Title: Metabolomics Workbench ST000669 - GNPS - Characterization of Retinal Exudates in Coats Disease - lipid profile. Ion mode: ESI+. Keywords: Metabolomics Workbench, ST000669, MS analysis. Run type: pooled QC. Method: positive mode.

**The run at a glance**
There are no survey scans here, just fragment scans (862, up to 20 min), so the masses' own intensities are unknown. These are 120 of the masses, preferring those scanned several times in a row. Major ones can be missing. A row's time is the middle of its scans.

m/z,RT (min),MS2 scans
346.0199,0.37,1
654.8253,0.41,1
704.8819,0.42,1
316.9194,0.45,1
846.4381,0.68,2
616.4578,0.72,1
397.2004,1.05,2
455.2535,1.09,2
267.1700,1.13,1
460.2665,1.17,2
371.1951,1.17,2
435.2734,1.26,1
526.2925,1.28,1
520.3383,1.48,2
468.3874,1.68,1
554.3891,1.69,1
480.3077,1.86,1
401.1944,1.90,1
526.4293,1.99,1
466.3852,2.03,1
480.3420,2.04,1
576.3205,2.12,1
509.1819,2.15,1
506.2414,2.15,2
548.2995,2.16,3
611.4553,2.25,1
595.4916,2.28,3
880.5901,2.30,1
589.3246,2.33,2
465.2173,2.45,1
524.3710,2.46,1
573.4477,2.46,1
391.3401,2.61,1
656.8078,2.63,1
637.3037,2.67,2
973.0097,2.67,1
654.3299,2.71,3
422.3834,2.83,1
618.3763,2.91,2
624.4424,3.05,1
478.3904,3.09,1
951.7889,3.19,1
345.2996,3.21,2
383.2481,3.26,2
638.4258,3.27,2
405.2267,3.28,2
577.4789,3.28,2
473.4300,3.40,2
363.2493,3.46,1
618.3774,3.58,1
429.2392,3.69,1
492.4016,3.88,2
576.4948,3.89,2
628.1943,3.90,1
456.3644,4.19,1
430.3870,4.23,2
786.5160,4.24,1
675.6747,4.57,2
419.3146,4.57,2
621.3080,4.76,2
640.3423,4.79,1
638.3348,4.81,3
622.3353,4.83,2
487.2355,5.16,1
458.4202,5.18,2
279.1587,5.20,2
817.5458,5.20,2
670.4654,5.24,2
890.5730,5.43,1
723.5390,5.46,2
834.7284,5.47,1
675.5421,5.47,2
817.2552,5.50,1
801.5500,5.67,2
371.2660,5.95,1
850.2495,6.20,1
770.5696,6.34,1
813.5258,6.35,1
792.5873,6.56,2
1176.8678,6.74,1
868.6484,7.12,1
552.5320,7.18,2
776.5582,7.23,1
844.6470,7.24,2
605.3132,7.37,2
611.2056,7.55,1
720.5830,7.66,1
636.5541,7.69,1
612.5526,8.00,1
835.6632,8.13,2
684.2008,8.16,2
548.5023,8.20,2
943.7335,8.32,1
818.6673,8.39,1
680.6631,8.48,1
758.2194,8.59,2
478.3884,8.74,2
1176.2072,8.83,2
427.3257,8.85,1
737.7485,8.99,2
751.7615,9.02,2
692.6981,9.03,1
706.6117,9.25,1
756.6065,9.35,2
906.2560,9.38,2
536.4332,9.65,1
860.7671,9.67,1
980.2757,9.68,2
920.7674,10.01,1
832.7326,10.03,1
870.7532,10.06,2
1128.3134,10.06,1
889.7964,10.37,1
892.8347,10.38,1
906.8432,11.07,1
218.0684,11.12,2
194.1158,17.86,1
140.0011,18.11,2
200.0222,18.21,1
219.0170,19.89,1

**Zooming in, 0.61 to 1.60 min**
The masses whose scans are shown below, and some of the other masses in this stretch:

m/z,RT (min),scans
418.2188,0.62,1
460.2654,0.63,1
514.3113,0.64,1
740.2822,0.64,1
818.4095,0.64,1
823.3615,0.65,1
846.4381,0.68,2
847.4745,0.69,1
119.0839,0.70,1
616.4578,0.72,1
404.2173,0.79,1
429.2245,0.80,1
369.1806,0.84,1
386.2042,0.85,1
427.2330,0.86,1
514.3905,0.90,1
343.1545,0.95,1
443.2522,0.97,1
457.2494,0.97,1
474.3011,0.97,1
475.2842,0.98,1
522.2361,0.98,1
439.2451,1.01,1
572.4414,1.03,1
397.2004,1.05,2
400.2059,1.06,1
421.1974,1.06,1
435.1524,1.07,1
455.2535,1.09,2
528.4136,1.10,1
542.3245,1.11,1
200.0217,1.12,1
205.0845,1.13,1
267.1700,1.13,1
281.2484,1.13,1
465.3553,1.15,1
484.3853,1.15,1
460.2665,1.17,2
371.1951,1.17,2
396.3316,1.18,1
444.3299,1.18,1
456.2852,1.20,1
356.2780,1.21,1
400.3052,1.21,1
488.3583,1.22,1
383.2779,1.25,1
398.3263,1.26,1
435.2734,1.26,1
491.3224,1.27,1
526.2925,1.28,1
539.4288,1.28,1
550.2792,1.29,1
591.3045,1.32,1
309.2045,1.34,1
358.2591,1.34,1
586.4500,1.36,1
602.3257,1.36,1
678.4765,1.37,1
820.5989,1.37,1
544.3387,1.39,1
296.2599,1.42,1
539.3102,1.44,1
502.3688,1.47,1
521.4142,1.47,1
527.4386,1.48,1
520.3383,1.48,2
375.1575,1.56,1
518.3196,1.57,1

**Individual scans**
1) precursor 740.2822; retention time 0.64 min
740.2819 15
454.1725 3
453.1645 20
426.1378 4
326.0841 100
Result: No formula scored well. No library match.

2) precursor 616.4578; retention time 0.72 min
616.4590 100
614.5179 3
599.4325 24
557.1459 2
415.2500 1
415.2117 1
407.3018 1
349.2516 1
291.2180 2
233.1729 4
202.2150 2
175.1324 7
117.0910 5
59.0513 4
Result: Tentatively PPG (10), CC(O)COC(C)COC(C)COC(C)COC(C)COC(C)COC(C)COC(C)COC(C)COC(C)CO (C30H62O11, [M+NH4]+). Class: Organooxygen compounds.
Possible structures for C30H62O11 [M+NH4]+ (probability):
  PPG (10), CC(O)COC(C)COC(C)COC(C)COC(C)COC(C)COC(C)COC(C)COC(C)COC(C)CO, p=0.66
  CC(O)COC(C)COC(C)COC(C)COC(C)COCC(C)OCC(C)OCC(C)OCC(C)OCC(C)O, p=0.11
  none of these, p=0.23
Fragment ions:
  117.0910: C6H13O2+
  175.1324: C9H19O3+
  202.2150: C12H28NO+
  233.1729: C12H25O4+
  291.2180: C15H31O5+
  599.4325: C30H63O11+ loss of NH3
  616.4590: C30H66NO11+ (precursor)

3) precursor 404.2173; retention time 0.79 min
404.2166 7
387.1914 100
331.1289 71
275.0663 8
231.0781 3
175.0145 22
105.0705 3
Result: Likely metal adduct ion.

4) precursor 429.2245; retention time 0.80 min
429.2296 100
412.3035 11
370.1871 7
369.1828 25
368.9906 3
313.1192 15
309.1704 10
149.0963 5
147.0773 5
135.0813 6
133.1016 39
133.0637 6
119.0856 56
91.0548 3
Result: C25H33O6+; most likely C25H32O6 as [M+H]+. No structure assigned.
Possible structures for C25H32O6 [M+H]+ (probability):
  Cc1ccc(C2OC3COC(c4ccc(C(C)C)cc4)OC3C(C(O)CO)O2)cc1C, p=0.12
  Cc1ccc(C2OCC3OC(c4ccc(C(C)C)cc4)OC(C(O)CO)C3O2)cc1C, p=0.06
  none of these, p=0.82
Fragment ions:
  91.0548: C7H7+
  119.0856: C9H11+
  133.0637: C9H9O+
  133.1016: C10H13+
  135.0813: C9H11O+
  149.0963: C10H13O+
  309.1704: C17H25O5+
  429.2296: C25H33O6+ (precursor)

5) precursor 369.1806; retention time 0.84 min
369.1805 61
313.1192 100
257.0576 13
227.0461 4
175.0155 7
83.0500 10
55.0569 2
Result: Best ion formula, uncertain: C21H25N2O4+.
Fragment ions:
  83.0500: C5H7O+
  227.0461: C12H7N2O3+
  313.1192: C17H17N2O4+ loss of C4H8
  369.1805: C21H25N2O4+ (precursor)

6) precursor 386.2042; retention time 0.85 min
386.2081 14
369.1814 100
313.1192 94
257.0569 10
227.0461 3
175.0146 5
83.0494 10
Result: Best ion formula, uncertain: C19H33NO5P+.
Fragment ions:
  83.0494: C5H7O+
  175.0146: C6H8O4P+
  257.0569: C11H14O5P+
  313.1192: C15H22O5P+ loss of C4H11N
  369.1814: C19H30O5P+ loss of NH3
  386.2081: C19H33NO5P+ (precursor)

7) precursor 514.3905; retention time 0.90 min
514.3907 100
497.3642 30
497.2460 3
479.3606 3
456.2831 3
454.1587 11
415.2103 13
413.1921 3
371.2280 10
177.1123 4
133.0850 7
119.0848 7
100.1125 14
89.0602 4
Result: Best ion formula, uncertain: C25H56NO9+.
Fragment ions:
  89.0602: C4H9O2+
  119.0848: C9H11+
  133.0850: C6H13O3+
  177.1123: C8H17O4+
  371.2280: C16H35O9+
  479.3606: C25H51O8+ loss of H2O + NH3
  497.3642: C25H53O9+ loss of NH3
  514.3907: C25H56NO9+ (precursor)

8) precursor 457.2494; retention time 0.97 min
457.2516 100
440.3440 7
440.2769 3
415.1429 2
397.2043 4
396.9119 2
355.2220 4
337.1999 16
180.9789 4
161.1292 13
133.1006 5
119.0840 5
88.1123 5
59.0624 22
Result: By mass alone: 133.1006 C10H13+, 88.1123 C5H14N+. No formula scored well. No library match.

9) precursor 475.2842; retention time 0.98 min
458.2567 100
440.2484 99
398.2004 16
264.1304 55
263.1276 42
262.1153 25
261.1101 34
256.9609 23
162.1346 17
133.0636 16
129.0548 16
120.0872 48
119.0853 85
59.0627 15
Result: Mass differences fit NH3 to 458.2567, H2O + NH3 to 440.2484. By mass alone: 119.0853 C9H11+. No formula scored well. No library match.

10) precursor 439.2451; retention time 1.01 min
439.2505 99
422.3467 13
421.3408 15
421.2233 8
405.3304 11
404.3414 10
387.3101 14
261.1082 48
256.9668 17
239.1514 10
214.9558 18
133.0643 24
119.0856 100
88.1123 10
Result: By mass alone: 119.0856 C9H11+, 88.1123 C5H14N+. No formula scored well. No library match.

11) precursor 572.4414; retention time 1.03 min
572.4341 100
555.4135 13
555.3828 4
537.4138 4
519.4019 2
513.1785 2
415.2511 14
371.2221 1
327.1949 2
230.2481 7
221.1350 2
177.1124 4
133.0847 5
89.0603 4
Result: Mass differences fit NH3 to 555.4135. By mass alone: 89.0603 C4H9O2+. No formula scored well. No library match.

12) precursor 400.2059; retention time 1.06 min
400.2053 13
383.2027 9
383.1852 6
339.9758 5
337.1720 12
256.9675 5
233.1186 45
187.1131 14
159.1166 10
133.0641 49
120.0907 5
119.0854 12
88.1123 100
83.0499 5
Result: By mass alone: 159.1166 C12H15+, 119.0854 C9H11+, 88.1123 C5H14N+. No formula scored well. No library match.

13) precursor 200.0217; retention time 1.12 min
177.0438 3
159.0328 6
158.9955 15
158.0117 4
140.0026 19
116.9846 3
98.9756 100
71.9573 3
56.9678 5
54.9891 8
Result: Reads as calcium adduct ion (CaC6H10NO4+).

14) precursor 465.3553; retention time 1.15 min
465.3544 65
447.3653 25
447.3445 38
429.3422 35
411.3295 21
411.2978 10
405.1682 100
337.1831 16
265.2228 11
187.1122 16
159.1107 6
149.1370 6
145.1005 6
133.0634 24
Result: Mass differences fit H2O to 447.3445. By mass alone: 145.1005 C11H13+. No formula scored well. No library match.

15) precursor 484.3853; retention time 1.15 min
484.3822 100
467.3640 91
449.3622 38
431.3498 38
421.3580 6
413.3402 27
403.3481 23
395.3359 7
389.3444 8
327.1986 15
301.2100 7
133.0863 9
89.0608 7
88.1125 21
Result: By mass alone: 133.0863 C6H13O3+, 88.1125 C5H14N+. No formula scored well. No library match.

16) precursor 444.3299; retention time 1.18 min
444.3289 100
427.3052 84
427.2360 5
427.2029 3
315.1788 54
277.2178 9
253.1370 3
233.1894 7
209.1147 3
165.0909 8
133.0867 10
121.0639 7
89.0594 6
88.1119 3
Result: Likely CC(C)(C)CC(C)(C)c1ccc(OCCOCCOCCOCCOCCO)cc1 (C24H42O6, [M+NH4]+). Class: Benzene and substituted derivatives.
Possible structures for C24H42O6 [M+NH4]+ (probability):
  CC(C)(C)CC(C)(C)c1ccc(OCCOCCOCCOCCOCCO)cc1, p=0.73
  CCCCCC(C)(C)c1ccc(OCCOCCOCCOCCOCCO)cc1, p=0.05
  none of these, p=0.22
Fragment ions:
  121.0639: C8H9O+
  165.0909: C10H13O2+
  233.1894: C16H25O+ from *CCOc1ccc(C(C)(C)CC(C)(C)C)cc1
  315.1788: C16H27O6+ from *c1ccc(OCCOCCOCCOCCOCCO)cc1
  427.3052: C24H43O6+ loss of NH3
  444.3289: C24H46NO6+ (precursor)

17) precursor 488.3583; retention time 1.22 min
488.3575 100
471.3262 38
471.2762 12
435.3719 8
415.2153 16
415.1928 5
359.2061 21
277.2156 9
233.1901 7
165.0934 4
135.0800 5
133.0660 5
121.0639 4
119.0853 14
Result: The ion is C26H50NO7+. This scan alone may not settle the call.

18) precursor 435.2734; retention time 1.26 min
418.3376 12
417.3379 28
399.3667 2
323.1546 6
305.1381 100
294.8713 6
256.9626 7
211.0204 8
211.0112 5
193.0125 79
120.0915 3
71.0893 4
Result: Formula candidates: C25H39O6+ 0.21. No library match.

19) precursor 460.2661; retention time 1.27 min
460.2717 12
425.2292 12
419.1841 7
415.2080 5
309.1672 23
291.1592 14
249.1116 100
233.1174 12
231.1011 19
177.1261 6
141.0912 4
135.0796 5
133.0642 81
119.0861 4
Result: C26H38NO6+; most likely C26H34O6 as [M+NH4]+. No structure assigned.
Fragment ions:
  133.0642: C9H9O+
  135.0796: C9H11O+
  141.0912: C8H13O2+
  177.1261: C12H17O+
  231.1011: C14H15O3+
  233.1174: C14H17O3+
  249.1116: C14H17O4+
  291.1592: C17H23O4+
  309.1672: C17H25O5+
  425.2292: C26H33O5+ loss of H2O + NH3
  460.2717: C26H38NO6+ (precursor)

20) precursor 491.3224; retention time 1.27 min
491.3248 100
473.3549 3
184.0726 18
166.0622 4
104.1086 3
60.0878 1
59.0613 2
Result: A weak lead: SM 19:2;O2, C24H47N2O6P, [M+H]+. This scan alone may not settle the call.
Fragment ions:
  59.0613: C2H7N2+
  166.0622: C5H13NO3P+
  184.0726: C5H15NO4P+
  491.3248: C24H48N2O6P+ (precursor)

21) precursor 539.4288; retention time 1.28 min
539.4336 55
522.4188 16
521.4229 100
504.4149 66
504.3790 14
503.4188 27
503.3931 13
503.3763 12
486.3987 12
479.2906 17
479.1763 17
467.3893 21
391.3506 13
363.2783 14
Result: Best ion formula, uncertain: C32H59O6+.
Possible structures for C32H58O6 [M+H]+ (probability):
  13,20-dioxodotriacontanedioic acid, O=C(O)CCCCCCCCCCCC(=O)CCCCCCC(=O)CCCCCCCCCCCC(=O)O, p=0.37
  none of these, p=0.63
Fragment ions:
  467.3893: C32H51O2+
  504.4149: C32H56O4+•
  521.4229: C32H57O5+ loss of H2O
  539.4336: C32H59O6+ (precursor)

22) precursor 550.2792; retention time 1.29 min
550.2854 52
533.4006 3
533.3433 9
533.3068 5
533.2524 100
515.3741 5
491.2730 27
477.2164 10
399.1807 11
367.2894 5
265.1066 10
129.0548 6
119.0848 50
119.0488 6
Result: Mass differences fit NH3 to 533.2524. By mass alone: 119.0848 C9H11+. Formula candidates: C29H44NO7S+ 0.25. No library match.

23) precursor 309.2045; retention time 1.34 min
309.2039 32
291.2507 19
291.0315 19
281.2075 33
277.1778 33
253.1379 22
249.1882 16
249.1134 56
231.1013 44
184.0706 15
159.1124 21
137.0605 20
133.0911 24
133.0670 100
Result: Mass differences fit CH4O to 277.1778. No formula scored well. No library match.

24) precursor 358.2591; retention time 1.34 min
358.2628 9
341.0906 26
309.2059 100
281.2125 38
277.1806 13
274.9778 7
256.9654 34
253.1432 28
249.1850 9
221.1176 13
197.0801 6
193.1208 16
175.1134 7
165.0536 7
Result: Best ion formula, uncertain: C19H36NO5+.
Fragment ions:
  165.0536: C9H9O3+
  193.1208: C12H17O2+
  249.1850: C16H25O2+
  277.1806: C17H25O3+
  281.2125: C17H29O3+ loss of C2H7NO2
  309.2059: C18H29O4+

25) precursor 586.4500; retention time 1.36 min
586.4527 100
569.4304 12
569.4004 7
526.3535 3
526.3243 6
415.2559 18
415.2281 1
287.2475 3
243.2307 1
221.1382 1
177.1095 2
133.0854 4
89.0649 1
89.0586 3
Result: Best ion formula, uncertain: C29H64NO10+. This spectrum alone may not be enough to confirm it.

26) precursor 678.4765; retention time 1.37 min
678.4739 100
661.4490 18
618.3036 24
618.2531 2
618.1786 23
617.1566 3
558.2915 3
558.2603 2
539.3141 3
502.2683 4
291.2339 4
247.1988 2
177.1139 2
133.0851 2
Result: The ion is C35H68NO11+. This scan alone may not settle the call.

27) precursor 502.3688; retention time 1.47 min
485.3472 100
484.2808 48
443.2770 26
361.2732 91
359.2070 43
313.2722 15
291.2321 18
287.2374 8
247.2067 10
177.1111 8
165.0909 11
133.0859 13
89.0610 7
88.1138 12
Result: Tentatively CCCCCCCCCc1ccc(OCCOCCOCCOCCOCCOCCO)cc1 or a related isomer (C27H48O7, [M+NH4]+).

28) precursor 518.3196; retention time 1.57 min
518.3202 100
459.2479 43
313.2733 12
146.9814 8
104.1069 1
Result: A weak lead: LPC 16:0, C24H50NO7P, [M+Na]+.
Fragment ions:
  146.9814: C2H5NaO4P+
  313.2733: C19H37O3+
  459.2479: C21H41NaO7P+ loss of C3H9N
  518.3202: C24H50NNaO7P+ (precursor)

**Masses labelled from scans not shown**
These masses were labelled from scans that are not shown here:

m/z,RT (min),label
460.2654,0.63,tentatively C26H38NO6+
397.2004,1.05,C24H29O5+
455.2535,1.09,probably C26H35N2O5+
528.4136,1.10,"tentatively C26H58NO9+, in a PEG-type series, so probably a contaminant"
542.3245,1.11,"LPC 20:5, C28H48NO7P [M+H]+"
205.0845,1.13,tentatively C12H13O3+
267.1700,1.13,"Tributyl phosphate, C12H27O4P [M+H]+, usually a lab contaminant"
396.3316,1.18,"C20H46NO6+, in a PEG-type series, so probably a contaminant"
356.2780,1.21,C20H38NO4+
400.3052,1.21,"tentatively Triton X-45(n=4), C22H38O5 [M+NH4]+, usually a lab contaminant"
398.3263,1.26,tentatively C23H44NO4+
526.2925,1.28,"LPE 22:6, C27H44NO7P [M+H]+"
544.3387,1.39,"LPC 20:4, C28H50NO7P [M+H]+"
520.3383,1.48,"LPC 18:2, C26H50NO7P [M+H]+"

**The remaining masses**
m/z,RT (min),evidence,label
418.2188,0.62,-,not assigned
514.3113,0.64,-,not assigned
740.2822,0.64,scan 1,not assigned
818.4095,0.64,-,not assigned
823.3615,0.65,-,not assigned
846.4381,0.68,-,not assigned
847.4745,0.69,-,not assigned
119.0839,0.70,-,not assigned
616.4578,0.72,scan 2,"tentatively PPG (10), C30H62O11 [M+NH4]+, usually a lab contaminant"
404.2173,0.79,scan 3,probably a metal adduct ion
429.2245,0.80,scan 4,probably C25H32O6 [M+H]+
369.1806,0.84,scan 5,tentatively C21H25N2O4+
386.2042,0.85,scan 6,tentatively C19H33NO5P+
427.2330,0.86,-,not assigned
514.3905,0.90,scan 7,tentatively C25H56NO9+
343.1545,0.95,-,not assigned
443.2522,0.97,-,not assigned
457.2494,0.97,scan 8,not assigned
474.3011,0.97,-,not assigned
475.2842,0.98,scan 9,not assigned
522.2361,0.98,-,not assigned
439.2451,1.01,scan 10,not assigned
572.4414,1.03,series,"probably a PEG-type polymer or detergent, in a series with steps of C2H4O"
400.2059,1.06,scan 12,not assigned
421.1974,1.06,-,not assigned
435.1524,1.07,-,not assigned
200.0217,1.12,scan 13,probably a calcium adduct ion
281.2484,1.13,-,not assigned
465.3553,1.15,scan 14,not assigned
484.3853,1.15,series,"probably a PEG-type polymer or detergent, in a series with steps of C2H4O"
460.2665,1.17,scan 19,probably C26H34O6 [M+NH4]+
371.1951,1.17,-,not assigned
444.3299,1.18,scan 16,"likely CC(C)(C)CC(C)(C)c1ccc(OCCOCCOCCOCCOCCO)cc1, C24H42O6 [M+NH4]+, usually a lab contaminant"
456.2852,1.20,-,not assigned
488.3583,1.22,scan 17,probably C26H50NO7+
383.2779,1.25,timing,"probably [M+H]+ of the molecule that gives 400.3052 (tentatively Triton X-45(n=4)), usually a lab contaminant"
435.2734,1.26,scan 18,not assigned
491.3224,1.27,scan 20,"tentatively SM 19:2;O2, C24H47N2O6P [M+H]+"
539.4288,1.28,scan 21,tentatively C32H59O6+
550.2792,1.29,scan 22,not assigned
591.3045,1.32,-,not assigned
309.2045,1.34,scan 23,not assigned
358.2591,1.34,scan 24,tentatively C19H36NO5+
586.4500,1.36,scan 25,tentatively C29H64NO10+
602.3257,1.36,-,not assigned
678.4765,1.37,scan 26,probably C35H68NO11+
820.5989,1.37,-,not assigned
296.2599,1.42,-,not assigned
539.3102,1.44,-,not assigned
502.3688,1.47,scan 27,"tentatively CCCCCCCCCc1ccc(OCCOCCOCCOCCOCCOCCO)cc1 or an isomer, C27H48O7 [M+NH4]+, usually a lab contaminant"
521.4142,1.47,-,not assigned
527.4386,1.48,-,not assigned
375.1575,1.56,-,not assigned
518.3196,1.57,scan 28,"tentatively LPC 16:0, C24H50NO7P [M+Na]+"

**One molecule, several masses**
- At 1.21 min, 2 masses probably come from one molecule, tentatively Triton X-45(n=4) (C22H38O5), usually a lab contaminant: 400.3052 [M+NH4]+ and 383.2779 [M+H]+.